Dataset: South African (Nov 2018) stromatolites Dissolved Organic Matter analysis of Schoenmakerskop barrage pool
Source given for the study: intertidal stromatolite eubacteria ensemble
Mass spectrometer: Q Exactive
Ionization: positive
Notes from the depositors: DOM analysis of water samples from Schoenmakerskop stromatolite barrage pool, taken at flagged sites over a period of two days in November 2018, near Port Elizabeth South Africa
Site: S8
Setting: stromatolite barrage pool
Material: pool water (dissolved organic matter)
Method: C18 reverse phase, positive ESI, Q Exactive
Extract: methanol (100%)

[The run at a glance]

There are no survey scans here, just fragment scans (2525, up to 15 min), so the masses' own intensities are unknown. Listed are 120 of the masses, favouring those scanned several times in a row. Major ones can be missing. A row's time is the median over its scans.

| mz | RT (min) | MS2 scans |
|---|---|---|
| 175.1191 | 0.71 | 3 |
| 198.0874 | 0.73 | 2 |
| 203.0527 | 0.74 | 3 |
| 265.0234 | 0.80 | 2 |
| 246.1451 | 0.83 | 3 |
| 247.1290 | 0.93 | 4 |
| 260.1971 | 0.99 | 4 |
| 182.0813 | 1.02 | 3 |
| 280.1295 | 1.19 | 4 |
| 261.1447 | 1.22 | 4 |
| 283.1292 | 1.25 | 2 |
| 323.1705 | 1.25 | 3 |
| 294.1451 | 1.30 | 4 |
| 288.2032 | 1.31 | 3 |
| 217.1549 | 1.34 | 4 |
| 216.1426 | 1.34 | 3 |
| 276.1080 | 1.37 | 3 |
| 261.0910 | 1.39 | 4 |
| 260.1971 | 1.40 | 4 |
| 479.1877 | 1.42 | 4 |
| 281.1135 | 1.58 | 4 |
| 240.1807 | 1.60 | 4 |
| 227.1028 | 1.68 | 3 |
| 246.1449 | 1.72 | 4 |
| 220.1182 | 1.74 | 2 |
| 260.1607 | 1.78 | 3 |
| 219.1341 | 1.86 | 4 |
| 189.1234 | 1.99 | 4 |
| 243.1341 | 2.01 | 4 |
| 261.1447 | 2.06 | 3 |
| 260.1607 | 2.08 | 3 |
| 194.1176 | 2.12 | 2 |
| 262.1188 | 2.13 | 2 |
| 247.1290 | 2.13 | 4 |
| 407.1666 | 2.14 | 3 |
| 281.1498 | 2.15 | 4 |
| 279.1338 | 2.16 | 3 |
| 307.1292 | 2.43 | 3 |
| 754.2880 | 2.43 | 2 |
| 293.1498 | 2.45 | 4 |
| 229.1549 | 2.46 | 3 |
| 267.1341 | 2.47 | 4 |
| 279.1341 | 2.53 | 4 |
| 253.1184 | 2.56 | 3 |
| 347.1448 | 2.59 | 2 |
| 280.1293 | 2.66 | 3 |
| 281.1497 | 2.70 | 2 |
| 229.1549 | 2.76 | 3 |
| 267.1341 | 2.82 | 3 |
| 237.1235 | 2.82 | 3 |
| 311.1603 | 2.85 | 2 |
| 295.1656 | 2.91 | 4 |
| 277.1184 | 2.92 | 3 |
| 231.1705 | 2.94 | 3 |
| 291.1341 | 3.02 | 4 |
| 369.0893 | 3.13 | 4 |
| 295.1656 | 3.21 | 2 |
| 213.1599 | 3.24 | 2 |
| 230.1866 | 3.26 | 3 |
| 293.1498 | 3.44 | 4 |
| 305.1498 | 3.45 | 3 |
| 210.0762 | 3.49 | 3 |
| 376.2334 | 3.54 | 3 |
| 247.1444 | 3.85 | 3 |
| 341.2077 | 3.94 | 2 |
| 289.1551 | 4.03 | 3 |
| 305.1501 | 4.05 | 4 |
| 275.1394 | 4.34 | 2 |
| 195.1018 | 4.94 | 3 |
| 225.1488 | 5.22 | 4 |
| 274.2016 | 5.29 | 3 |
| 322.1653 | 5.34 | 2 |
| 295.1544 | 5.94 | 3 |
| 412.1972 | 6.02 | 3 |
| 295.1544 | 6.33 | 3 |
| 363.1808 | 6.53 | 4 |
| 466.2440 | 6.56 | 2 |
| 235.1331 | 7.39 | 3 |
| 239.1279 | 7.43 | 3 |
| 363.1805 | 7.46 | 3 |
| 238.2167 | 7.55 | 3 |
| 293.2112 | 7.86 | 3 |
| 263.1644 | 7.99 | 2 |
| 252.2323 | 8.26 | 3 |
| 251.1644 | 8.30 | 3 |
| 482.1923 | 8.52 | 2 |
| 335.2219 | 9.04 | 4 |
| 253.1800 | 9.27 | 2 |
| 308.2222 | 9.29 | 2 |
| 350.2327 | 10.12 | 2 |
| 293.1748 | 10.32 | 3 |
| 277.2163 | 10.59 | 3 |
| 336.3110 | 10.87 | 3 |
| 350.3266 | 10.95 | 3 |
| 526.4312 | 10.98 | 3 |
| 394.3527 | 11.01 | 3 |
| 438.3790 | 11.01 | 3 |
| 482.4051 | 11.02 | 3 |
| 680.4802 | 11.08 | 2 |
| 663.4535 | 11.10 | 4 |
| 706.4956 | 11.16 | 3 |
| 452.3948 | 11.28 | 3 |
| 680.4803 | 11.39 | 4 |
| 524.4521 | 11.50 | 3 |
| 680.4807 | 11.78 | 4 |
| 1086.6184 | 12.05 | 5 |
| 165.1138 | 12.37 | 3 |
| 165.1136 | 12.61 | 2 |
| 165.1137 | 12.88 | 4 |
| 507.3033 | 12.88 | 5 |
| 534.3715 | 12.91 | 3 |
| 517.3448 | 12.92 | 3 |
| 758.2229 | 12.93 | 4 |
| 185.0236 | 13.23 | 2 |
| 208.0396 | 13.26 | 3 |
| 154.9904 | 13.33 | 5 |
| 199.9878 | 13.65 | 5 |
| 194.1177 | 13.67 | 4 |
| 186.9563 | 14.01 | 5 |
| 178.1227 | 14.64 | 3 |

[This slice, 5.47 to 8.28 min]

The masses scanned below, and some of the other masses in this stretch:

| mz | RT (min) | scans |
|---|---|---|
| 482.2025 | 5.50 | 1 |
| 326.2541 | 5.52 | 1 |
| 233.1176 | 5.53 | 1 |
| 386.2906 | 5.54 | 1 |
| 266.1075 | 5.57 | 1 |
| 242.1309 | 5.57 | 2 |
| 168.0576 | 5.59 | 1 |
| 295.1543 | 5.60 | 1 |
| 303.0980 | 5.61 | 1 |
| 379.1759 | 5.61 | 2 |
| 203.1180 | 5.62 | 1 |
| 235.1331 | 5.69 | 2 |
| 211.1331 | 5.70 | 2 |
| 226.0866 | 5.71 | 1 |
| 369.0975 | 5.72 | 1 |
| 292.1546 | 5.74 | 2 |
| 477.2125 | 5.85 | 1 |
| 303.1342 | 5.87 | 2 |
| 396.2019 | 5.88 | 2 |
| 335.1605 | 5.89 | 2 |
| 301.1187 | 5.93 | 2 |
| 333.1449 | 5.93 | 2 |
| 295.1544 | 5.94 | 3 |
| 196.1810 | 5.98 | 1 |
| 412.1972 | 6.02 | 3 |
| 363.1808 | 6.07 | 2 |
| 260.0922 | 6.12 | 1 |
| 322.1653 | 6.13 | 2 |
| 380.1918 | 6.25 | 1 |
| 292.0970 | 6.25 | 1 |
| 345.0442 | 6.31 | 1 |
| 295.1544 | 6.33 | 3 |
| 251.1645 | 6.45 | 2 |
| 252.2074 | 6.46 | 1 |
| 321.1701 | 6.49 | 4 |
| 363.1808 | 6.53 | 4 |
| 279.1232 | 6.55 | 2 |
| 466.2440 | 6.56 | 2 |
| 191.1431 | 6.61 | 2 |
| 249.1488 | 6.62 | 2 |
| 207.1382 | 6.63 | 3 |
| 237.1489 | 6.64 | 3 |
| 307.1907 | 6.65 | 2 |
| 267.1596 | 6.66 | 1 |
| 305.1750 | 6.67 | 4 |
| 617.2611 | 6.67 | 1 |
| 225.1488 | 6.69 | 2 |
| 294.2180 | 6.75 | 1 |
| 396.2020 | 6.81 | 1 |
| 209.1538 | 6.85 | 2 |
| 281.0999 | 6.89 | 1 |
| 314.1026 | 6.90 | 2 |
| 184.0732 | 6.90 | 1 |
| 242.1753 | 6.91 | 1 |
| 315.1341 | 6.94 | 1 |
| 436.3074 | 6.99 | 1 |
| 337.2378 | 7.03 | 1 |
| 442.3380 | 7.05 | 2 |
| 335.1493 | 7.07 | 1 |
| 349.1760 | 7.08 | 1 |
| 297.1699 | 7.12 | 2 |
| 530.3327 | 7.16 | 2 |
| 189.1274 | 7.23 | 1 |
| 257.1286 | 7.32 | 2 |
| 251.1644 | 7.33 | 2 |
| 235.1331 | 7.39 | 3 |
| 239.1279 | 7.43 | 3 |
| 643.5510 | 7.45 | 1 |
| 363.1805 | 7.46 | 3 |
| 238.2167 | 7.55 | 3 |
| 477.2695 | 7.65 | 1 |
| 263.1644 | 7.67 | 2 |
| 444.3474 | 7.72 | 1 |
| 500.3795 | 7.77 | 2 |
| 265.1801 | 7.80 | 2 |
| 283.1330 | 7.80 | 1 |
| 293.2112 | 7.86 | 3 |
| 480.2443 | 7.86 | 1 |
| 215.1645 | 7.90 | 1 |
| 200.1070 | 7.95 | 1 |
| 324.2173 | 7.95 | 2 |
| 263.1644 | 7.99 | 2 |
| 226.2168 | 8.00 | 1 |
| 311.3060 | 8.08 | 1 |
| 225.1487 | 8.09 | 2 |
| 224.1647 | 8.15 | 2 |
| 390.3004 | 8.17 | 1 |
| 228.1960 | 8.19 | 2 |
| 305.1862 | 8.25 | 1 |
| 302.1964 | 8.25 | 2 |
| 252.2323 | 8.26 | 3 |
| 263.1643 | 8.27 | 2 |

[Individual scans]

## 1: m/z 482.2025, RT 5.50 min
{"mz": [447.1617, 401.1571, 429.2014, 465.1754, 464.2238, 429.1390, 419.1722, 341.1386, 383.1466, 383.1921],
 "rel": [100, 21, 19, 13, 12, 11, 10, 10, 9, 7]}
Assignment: Ion formula C23H32NO10+; adduct and structure open. This scan alone may not settle the call.

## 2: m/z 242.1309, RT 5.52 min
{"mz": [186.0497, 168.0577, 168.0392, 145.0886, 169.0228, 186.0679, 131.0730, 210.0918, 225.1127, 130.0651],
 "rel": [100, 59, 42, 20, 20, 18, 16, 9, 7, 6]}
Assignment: Ion formula C13H21ClNO+; adduct and structure open. This scan alone may not settle the call. Much of the strong signal is not assigned to this ion.

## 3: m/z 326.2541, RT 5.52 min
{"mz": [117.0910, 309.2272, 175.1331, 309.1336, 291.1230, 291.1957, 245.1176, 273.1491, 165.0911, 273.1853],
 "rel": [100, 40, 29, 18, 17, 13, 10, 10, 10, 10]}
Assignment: Likely formula C15H32O6 ([M+NH4]+, ion C15H36NO6+). (p = 0.93). Likely class: Organooxygen compounds. This scan alone may not settle the call.
Assigned peaks:
- 117.0910 C6H13O2+
- 165.0911 C10H13O2+
- 175.1331 C9H19O3+
- 309.2272 C15H33O6+ (loss of NH3)

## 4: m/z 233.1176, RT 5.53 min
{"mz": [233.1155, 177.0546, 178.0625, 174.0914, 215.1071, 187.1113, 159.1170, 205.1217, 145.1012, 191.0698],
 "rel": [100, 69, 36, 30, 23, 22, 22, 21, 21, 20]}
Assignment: Neutral losses: H2O to 215.1071, CH2O2 to 187.1113, C4H8 to 177.0546, C2H2O3 to 159.1170. Small ions: 159.1170 C12H15+, 145.1012 C11H13+.

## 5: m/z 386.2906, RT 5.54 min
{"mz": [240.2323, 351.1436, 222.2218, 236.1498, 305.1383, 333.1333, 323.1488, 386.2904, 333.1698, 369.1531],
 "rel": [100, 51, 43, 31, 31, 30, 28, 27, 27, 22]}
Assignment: Tentative composition C21H40NO5+. The call may need more than this one scan. (p = 0.59).
Assigned peaks:
- 222.2218 C15H28N+ (loss of C6H12O5)
- 236.1498 C10H22NO5+ (loss of C11H18)
- 240.2323 C15H30NO+ (loss of C6H10O4)
- 386.2904 C21H40NO5+ precursor

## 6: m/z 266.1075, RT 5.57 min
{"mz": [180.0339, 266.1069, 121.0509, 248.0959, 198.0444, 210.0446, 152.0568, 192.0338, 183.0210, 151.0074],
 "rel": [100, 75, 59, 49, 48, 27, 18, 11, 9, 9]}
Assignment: Likely formula C11H15N5OS ([M+H]+, ion C11H16N5OS+). (p = 0.79).
Assigned peaks:
- 121.0509 C5H5N4+ (loss of C6H11NOS)
- 151.0074 C5H3N4S+ (loss of C6H13NO)
- 152.0568 C5H6N5O+ (loss of C6H10S)
- 180.0339 C6H6N5S+ (loss of C5H10O)
- 192.0338 C7H6N5S+ (loss of C4H10O)
- 198.0444 C6H8N5OS+ (loss of C5H8)
- 210.0446 C7H8N5OS+ (loss of C4H8)
- 248.0959 C11H14N5S+ (loss of H2O)
- 266.1069 C11H16N5OS+ precursor
Candidates for C11H15N5OS [M+H]+, with the chance of each:
- CC(C)=CCNc1nc(S(C)=O)nc2nc[nH]c12 (in silico): 0.12
- something else: 0.88

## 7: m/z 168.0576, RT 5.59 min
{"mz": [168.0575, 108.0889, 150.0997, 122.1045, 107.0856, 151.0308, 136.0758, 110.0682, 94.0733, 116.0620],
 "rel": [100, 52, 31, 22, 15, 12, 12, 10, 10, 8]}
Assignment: Ion formula C9H11ClN+; adduct and structure open. May be an in-source fragment.

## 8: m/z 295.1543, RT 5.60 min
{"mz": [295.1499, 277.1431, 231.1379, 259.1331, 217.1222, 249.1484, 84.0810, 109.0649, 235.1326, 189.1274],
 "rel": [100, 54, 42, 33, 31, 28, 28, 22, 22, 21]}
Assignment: Neutral losses: H2O to 277.1431, 2 H2O to 259.1331, CH2O2 to 249.1484, CH2O2 + H2O to 231.1379. Small ions: 109.0649 C7H9O+, 84.0810 C5H10N+.

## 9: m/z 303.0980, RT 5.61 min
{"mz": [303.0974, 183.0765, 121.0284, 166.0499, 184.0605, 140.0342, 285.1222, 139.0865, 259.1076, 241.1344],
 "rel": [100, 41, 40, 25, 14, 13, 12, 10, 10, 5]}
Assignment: Likely formula C15H14N2O5 ([M+H]+, ion C15H15N2O5+). (p = 0.77).
Assigned peaks:
- 121.0284 C7H5O2+ (loss of C8H10N2O3)
- 139.0865 C7H11N2O+ (loss of C8H4O4)
- 140.0342 C6H6NO3+ (loss of C9H9NO2)
- 166.0499 C8H8NO3+ (loss of C7H7NO2)
- 183.0765 C8H11N2O3+ (loss of C7H4O2)
- 184.0605 C8H10NO4+ (loss of C7H5NO)
- 259.1076 C14H15N2O3+ (loss of CO2)
- 303.0974 C15H15N2O5+ precursor

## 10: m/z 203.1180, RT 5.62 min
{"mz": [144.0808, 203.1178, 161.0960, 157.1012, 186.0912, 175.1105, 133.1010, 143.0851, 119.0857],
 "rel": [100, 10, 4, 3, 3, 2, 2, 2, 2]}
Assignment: Ion formula C12H15N2O+; adduct and structure open. (p = 1.00). Likely class: Indoles and derivatives.
Assigned peaks:
- 144.0808 C10H10N+ (loss of C2H5NO)
- 161.0960 C11H13O+ (loss of CH2N2)
- 203.1178 C12H15N2O+ precursor

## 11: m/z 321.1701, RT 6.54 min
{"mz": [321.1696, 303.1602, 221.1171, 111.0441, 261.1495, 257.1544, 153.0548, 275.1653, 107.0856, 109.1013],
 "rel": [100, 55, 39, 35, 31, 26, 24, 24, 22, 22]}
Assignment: Ion formula C18H25O5+; adduct and structure open. (p = 0.99).
Assigned peaks:
- 107.0856 C8H11+
- 109.1013 C8H13+
- 111.0441 C6H7O2+
- 153.0548 C8H9O3+ (loss of C10H16O2)
- 221.1171 C13H17O3+ (loss of C5H8O2)
- 257.1544 C17H21O2+ (loss of CH2O2 + H2O)
- 321.1696 C18H25O5+ precursor

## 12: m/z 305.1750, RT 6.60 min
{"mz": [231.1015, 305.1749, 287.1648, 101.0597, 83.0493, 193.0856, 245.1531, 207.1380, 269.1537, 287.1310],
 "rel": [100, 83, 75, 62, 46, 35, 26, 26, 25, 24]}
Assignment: Ion formula C18H25O4+; adduct and structure open. (p = 1.00).
Assigned peaks:
- 83.0493 C5H7O+
- 101.0597 C5H9O2+
- 193.0856 C11H13O3+ (loss of C7H12O)
- 207.1380 C13H19O2+ (loss of C5H6O2)
- 231.1015 C14H15O3+ (loss of C4H10O)
- 245.1531 C16H21O2+ (loss of C2H4O2)
- 269.1537 C18H21O2+ (loss of 2 H2O)
- 287.1648 C18H23O3+ (loss of H2O)
- 305.1749 C18H25O4+ precursor

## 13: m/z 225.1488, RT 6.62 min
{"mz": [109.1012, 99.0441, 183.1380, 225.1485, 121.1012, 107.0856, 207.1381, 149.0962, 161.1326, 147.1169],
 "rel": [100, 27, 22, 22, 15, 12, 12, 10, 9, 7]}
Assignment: Likely formula C13H20O3 ([M+H]+, ion C13H21O3+). (p = 0.88).
Assigned peaks:
- 99.0441 C5H7O2+ (loss of C8H14O)
- 107.0856 C8H11+ (loss of C5H10O3)
- 109.1012 C8H13+ (loss of C5H8O3)
- 147.1169 C11H15+ (loss of C2H6O3)
- 149.0962 C10H13O+ (loss of C3H8O2)
- 161.1326 C12H17+ (loss of CH2O2 + H2O)
- 183.1380 C11H19O2+ (loss of C2H2O)
- 207.1381 C13H19O2+ (loss of H2O)
- 225.1485 C13H21O3+ precursor

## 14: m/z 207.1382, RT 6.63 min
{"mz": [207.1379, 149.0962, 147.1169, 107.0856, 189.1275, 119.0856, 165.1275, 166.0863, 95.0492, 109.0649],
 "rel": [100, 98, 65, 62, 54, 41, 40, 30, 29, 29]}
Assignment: Ion formula C13H19O2+; adduct and structure open. (p = 1.00).
Assigned peaks:
- 95.0492 C6H7O+ (loss of C7H12O)
- 107.0856 C8H11+ (loss of C5H8O2)
- 109.0649 C7H9O+ (loss of C6H10O)
- 119.0856 C9H11+ (loss of C4H8O2)
- 147.1169 C11H15+ (loss of C2H4O2)
- 149.0962 C10H13O+ (loss of C3H6O)
- 165.1275 C11H17O+ (loss of C2H2O)
- 189.1275 C13H17O+ (loss of H2O)
- 207.1379 C13H19O2+ precursor

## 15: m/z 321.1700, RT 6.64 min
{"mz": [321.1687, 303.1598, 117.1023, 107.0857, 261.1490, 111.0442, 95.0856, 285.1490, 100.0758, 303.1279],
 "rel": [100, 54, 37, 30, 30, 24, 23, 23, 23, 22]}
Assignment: Ion formula C18H25O5+; adduct and structure open. (p = 0.99).
Assigned peaks:
- 95.0856 C7H11+
- 107.0857 C8H11+
- 111.0442 C6H7O2+
- 261.1490 C16H21O3+ (loss of C2H4O2)
- 285.1490 C18H21O3+ (loss of 2 H2O)
- 303.1598 C18H23O4+ (loss of H2O)
- 321.1687 C18H25O5+ precursor

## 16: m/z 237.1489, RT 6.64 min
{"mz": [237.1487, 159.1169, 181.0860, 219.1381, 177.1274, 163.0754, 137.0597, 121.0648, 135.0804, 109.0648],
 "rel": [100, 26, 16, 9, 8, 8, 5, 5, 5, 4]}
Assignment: Likely formula C14H20O3 ([M+H]+, ion C14H21O3+). (p = 0.90).
Assigned peaks:
- 109.0648 C7H9O+ (loss of C7H12O2)
- 121.0648 C8H9O+ (loss of C6H12O2)
- 135.0804 C9H11O+ (loss of C5H10O2)
- 137.0597 C8H9O2+ (loss of C6H12O)
- 159.1169 C12H15+ (loss of C2H6O3)
- 163.0754 C10H11O2+ (loss of C4H10O)
- 177.1274 C12H17O+ (loss of C2H4O2)
- 181.0860 C10H13O3+ (loss of C4H8)
- 219.1381 C14H19O2+ (loss of H2O)
- 237.1487 C14H21O3+ precursor

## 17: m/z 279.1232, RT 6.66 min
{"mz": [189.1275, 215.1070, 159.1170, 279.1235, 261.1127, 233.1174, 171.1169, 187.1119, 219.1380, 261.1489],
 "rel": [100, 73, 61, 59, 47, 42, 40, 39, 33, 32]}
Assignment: Likely formula C15H18O5 ([M+H]+, ion C15H19O5+). (p = 0.88).
Assigned peaks:
- 159.1170 C12H15+ (loss of C3H4O5)
- 171.1169 C13H15+ (loss of C2H4O5)
- 187.1119 C13H15O+ (loss of C2H4O4)
- 189.1275 C13H17O+ (loss of C2H2O4)
- 215.1070 C14H15O2+ (loss of CH2O2 + H2O)
- 233.1174 C14H17O3+ (loss of CH2O2)
- 261.1127 C15H17O4+ (loss of H2O)
- 279.1235 C15H19O5+ precursor

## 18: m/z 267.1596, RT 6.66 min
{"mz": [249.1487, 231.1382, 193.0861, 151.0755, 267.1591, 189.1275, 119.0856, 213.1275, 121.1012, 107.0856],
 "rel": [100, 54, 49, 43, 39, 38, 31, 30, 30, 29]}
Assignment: Ion formula C15H23O4+; adduct and structure open. (p = 1.00). Likely class: Prenol lipids.
Assigned peaks:
- 107.0856 C8H11+ (loss of C7H12O4)
- 119.0856 C9H11+ (loss of C6H12O4)
- 151.0755 C9H11O2+ (loss of C6H12O2)
- 189.1275 C13H17O+ (loss of C2H6O3)
- 193.0861 C11H13O3+ (loss of C4H10O)
- 213.1275 C15H17O+ (loss of 3 H2O)
- 231.1382 C15H19O2+ (loss of 2 H2O)
- 249.1487 C15H21O3+ (loss of H2O)
- 267.1591 C15H23O4+ precursor

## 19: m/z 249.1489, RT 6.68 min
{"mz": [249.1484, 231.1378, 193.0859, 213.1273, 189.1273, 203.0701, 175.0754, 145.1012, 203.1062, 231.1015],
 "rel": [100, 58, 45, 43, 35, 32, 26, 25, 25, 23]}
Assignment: Ion formula C15H21O3+; adduct and structure open. (p = 1.00).
Assigned peaks:
- 145.1012 C11H13+ (loss of C4H8O3)
- 175.0754 C11H11O2+ (loss of C4H10O)
- 189.1273 C13H17O+ (loss of C2H4O2)
- 193.0859 C11H13O3+ (loss of C4H8)
- 203.1062 C13H15O2+ (loss of C2H6O)
- 213.1273 C15H17O+ (loss of 2 H2O)
- 231.1378 C15H19O2+ (loss of H2O)
- 249.1484 C15H21O3+ precursor

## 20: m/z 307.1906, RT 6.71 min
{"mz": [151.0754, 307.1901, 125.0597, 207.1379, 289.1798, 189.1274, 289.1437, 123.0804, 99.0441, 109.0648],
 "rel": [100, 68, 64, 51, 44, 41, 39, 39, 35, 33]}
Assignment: Ion formula C18H27O4+; adduct and structure open. (p = 1.00).
Assigned peaks:
- 99.0441 C5H7O2+
- 109.0648 C7H9O+ (loss of C11H18O3)
- 123.0804 C8H11O+ (loss of C10H16O3)
- 125.0597 C7H9O2+ (loss of C11H18O2)
- 151.0754 C9H11O2+ (loss of C9H16O2)
- 189.1274 C13H17O+ (loss of C5H10O3)
- 207.1379 C13H19O2+ (loss of C5H8O2)
- 289.1798 C18H25O3+ (loss of H2O)
- 307.1901 C18H27O4+ precursor

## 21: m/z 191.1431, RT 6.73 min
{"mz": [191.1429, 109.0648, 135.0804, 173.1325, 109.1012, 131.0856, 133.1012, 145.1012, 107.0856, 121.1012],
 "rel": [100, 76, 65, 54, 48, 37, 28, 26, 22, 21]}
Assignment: Ion formula C13H19O+; adduct and structure open. (p = 1.00).
Assigned peaks:
- 107.0856 C8H11+ (loss of C5H8O)
- 109.0648 C7H9O+ (loss of C6H10)
- 109.1012 C8H13+ (loss of C5H6O)
- 131.0856 C10H11+ (loss of C3H8O)
- 135.0804 C9H11O+ (loss of C4H8)
- 145.1012 C11H13+ (loss of C2H6O)
- 173.1325 C13H17+ (loss of H2O)
- 191.1429 C13H19O+ precursor

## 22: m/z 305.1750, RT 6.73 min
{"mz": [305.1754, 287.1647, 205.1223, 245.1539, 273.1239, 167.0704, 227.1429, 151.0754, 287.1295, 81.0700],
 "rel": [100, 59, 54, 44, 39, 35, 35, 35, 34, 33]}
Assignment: Ion formula C18H25O4+; adduct and structure open. (p = 1.00).
Assigned peaks:
- 81.0700 C6H9+
- 151.0754 C9H11O2+ (loss of C9H14O2)
- 167.0704 C9H11O3+ (loss of C9H14O)
- 205.1223 C13H17O2+ (loss of C5H8O2)
- 227.1429 C16H19O+ (loss of C2H6O3)
- 245.1539 C16H21O2+ (loss of C2H4O2)
- 287.1647 C18H23O3+ (loss of H2O)
- 305.1754 C18H25O4+ precursor

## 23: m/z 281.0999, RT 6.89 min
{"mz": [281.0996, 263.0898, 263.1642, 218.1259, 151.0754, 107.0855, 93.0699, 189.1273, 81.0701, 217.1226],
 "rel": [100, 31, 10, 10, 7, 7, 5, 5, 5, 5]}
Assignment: Likely formula C12H18O6 ([M+Na]+, ion C12H18NaO6+). (p = 0.90).
Assigned peaks:
- 81.0701 C6H9+
- 93.0699 C7H9+ (loss of C5H9NaO6)
- 107.0855 C8H11+ (loss of C4H7NaO6)
- 151.0754 C9H11O2+ (loss of C3H7NaO4)
- 263.0898 C12H16NaO5+ (loss of H2O)
- 281.0996 C12H18NaO6+ precursor

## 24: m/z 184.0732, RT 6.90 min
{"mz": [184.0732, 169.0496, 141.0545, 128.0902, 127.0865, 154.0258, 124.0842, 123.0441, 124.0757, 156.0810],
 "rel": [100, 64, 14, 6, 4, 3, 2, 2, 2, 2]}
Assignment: Small ions: 169.0496 C8H9O4+, 141.0545 C7H9O3+. Tentative formulas, best first: C5H15NO4P+ 0.13.

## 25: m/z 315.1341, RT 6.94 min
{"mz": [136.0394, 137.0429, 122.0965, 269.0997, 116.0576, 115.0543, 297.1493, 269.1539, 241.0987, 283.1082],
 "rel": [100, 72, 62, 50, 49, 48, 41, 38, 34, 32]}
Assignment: Likely formula C17H18N2O4 ([M+H]+, ion C17H19N2O4+). This scan alone may not settle the call. (p = 0.75).
Assigned peaks:
- 115.0543 C9H7+
- 122.0965 C8H12N+ (loss of C9H7NO4)
- 136.0394 C7H6NO2+ (loss of C10H13NO2)
- 283.1082 C16H15N2O3+ (loss of CH4O)
Candidates for C17H18N2O4 [M+H]+, with the chance of each:
- C=CC1=C(C)C(=O)NC1=Cc1[nH]c(C=O)c(CCC(=O)O)c1C: 0.20
- C=CC1=C(C)C(=Cc2[nH]c(C=O)c(CCC(=O)O)c2C)NC1=O: 0.04
- something else: 0.76

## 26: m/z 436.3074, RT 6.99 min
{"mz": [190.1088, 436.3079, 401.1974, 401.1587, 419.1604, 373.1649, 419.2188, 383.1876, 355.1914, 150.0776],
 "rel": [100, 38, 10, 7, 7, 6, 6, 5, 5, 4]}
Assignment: Not annotated.

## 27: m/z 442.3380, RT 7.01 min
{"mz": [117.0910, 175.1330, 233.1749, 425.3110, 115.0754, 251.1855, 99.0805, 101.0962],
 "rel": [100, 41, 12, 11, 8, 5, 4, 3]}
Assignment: Likely PPG (7), CC(O)COC(C)COC(C)COC(C)COC(C)COC(C)COC(C)CO (C21H44O8, [M+NH4]+). (p = 0.76). Likely class: Organooxygen compounds.
Assigned peaks:
- 115.0754 C6H11O2+
- 117.0910 C6H13O2+
- 175.1330 C9H19O3+
- 233.1749 C12H25O4+
- 251.1855 C12H27O5+ (loss of C9H21NO3)
- 425.3110 C21H45O8+ (loss of NH3)
Candidates for C21H44O8 [M+NH4]+, with the chance of each:
- PPG (7), CC(O)COC(C)COC(C)COC(C)COC(C)COC(C)COC(C)CO: 0.76
- CC(O)COCC(C)OCC(C)OCC(C)OCC(C)OCC(C)OCC(C)O: 0.04
- something else: 0.20

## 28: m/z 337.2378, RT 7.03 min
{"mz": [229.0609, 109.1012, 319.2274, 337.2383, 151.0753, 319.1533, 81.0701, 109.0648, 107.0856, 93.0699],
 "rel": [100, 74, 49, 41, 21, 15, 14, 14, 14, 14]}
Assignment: Ion formula C20H33O4+; adduct and structure open. (p = 1.00).
Assigned peaks:
- 81.0701 C6H9+
- 93.0699 C7H9+
- 107.0856 C8H11+
- 109.0648 C7H9O+
- 109.1012 C8H13+
- 151.0753 C9H11O2+ (loss of C11H22O2)
- 319.2274 C20H31O3+ (loss of H2O)
- 337.2383 C20H33O4+ precursor

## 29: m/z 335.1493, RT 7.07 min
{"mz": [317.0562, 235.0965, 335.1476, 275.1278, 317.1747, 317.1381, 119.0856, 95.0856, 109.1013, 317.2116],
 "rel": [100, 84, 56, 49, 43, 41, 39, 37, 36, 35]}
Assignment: Tentative composition C18H23O6+. (p = 0.79).
Assigned peaks:
- 95.0856 C7H11+
- 109.1013 C8H13+
- 119.0856 C9H11+
- 235.0965 C13H15O4+ (loss of C5H8O2)
- 275.1278 C16H19O4+ (loss of C2H4O2)
- 317.1381 C18H21O5+ (loss of H2O)
- 335.1476 C18H23O6+ precursor

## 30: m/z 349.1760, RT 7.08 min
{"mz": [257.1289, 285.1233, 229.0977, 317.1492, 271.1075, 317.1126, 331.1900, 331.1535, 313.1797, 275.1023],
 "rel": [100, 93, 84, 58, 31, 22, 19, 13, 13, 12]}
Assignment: Likely formula C18H24N2O5 ([M+H]+, ion C18H25N2O5+). (p = 0.84).
Assigned peaks:
- 229.0977 C13H13N2O2+ (loss of C5H12O3)
- 257.1289 C15H17N2O2+ (loss of C3H8O3)
- 271.1075 C15H15N2O3+
- 275.1023 C14H15N2O4+ (loss of C4H10O)
- 285.1233 C16H17N2O3+
- 317.1492 C17H21N2O4+ (loss of CH4O)

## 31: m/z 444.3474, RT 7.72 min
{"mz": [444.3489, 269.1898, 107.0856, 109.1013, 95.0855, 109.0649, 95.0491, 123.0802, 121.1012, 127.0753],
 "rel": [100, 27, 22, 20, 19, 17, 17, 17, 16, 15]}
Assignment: Ion formula C28H46NO3+; adduct and structure open. (p = 0.98). Likely class: Steroids and steroid derivatives.
Assigned peaks:
- 95.0491 C6H7O+
- 95.0855 C7H11+
- 107.0856 C8H11+
- 109.0649 C7H9O+
- 109.1013 C8H13+
- 123.0802 C8H11O+
- 127.0753 C7H11O2+
- 269.1898 C19H25O+ (loss of C9H21NO2)
- 444.3489 C28H46NO3+ precursor

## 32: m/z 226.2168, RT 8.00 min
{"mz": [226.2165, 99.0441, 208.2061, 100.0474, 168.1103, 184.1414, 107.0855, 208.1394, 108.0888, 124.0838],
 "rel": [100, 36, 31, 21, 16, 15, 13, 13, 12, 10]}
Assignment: Tentative composition C14H28NO+.

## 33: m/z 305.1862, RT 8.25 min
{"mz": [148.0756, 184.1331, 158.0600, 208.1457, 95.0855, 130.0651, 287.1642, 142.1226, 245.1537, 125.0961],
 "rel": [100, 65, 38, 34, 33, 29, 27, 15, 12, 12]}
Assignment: Likely formula C17H24N2O3 ([M+H]+, ion C17H25N2O3+). (p = 0.76).
Assigned peaks:
- 95.0855 C7H11+
- 125.0961 C8H13O+ (loss of C9H12N2O2)
- 130.0651 C9H8N+ (loss of C8H17NO3)
- 142.1226 C8H16NO+ (loss of C9H9NO2)
- 148.0756 C9H10NO+ (loss of C8H15NO2)
- 158.0600 C10H8NO+ (loss of C7H17NO2)
- 184.1331 C10H18NO2+ (loss of C7H7NO)
- 208.1457 C13H20O2+•
- 245.1537 C16H21O2+ (loss of CH4N2O)

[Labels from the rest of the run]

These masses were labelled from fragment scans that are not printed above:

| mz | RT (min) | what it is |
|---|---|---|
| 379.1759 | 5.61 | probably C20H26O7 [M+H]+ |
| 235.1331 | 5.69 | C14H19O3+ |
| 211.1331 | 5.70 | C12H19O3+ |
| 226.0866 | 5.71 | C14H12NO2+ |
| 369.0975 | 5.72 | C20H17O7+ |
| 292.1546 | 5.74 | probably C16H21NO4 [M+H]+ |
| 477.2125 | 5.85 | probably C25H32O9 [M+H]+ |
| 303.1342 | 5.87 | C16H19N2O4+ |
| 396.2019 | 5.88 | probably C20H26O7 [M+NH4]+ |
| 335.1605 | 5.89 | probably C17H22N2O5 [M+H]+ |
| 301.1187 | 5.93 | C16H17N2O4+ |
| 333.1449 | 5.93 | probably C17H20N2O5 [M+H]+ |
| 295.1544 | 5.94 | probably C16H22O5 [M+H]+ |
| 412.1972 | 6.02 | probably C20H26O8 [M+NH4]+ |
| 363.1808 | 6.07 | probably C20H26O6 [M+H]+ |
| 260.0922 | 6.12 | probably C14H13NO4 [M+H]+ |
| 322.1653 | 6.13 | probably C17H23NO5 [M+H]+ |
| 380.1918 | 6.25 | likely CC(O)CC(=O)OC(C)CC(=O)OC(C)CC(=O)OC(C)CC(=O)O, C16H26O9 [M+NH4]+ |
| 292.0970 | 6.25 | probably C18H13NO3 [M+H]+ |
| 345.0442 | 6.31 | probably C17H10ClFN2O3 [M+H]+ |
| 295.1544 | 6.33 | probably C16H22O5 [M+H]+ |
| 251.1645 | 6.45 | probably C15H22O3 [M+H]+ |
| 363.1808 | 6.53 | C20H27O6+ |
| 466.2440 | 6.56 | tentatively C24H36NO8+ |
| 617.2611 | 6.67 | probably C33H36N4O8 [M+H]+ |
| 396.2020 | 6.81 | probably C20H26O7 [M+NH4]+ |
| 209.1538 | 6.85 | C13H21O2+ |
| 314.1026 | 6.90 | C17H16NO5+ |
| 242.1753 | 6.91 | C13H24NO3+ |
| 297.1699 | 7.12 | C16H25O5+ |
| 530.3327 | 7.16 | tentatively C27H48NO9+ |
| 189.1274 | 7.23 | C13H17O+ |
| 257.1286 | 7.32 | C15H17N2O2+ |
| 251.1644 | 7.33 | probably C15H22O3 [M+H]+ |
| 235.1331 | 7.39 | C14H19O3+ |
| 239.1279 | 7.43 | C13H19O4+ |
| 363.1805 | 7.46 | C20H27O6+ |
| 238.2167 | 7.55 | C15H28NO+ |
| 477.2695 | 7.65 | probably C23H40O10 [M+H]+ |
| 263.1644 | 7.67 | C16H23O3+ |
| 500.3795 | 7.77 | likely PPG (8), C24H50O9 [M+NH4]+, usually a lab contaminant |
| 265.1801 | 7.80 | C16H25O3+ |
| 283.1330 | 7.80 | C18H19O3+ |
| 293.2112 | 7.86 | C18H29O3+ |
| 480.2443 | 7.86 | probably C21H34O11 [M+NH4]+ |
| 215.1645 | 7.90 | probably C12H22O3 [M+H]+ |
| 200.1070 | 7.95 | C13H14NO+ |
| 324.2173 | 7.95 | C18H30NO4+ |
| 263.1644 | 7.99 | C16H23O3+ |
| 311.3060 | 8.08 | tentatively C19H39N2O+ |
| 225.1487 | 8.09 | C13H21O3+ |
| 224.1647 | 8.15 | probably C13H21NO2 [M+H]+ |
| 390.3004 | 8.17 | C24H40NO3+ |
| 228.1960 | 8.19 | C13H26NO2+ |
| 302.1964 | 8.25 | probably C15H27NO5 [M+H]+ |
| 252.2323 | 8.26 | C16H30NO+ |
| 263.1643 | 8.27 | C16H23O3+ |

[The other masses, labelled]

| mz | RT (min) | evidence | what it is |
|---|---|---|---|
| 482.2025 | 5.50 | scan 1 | probably C23H32NO10+ |
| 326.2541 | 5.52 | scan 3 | probably C15H32O6 [M+NH4]+ |
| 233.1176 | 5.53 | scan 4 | no label |
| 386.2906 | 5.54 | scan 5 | tentatively C21H40NO5+ |
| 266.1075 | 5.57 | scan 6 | probably C11H15N5OS [M+H]+ |
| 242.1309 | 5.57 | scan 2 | probably C13H21ClNO+ (the spectrum may be mixed) |
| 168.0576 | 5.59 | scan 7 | probably C9H11ClN+ |
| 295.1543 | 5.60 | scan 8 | no label |
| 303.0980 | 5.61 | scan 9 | probably C15H14N2O5 [M+H]+ |
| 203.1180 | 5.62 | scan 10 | C12H15N2O+ |
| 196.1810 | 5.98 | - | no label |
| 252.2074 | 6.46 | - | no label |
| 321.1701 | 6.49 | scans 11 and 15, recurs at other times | C18H25O5+ (perhaps background, or a peak's tail) |
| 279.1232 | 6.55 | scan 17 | probably C15H18O5 [M+H]+ |
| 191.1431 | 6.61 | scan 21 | C13H19O+ |
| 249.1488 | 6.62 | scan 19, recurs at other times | C15H21O3+ (perhaps background, or a peak's tail) |
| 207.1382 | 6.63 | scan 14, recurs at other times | C13H19O2+ (perhaps background, or a peak's tail) |
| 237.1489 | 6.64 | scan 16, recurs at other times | probably C14H20O3 [M+H]+ (perhaps background, or a peak's tail) |
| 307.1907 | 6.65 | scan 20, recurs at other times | C18H27O4+ (perhaps background, or a peak's tail) |
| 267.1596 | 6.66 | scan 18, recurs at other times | C15H23O4+ (perhaps background, or a peak's tail) |
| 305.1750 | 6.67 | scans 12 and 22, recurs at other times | C18H25O4+ (perhaps background, or a peak's tail) |
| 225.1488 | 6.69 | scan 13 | probably C13H20O3 [M+H]+ |
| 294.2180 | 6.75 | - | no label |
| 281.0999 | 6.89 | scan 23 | probably C12H18O6 [M+Na]+ |
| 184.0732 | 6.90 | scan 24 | no label |
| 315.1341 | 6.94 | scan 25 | probably C17H18N2O4 [M+H]+ |
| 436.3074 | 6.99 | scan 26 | no label |
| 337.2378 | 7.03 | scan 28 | C20H33O4+ |
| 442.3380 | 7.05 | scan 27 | likely PPG (7), C21H44O8 [M+NH4]+, usually a lab contaminant |
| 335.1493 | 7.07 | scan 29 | tentatively C18H23O6+ |
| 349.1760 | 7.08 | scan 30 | probably C18H24N2O5 [M+H]+ |
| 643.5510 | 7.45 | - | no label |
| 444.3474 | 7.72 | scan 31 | C28H46NO3+ |
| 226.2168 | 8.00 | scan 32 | tentatively C14H28NO+ |
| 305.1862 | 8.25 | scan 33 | probably C17H24N2O3 [M+H]+ |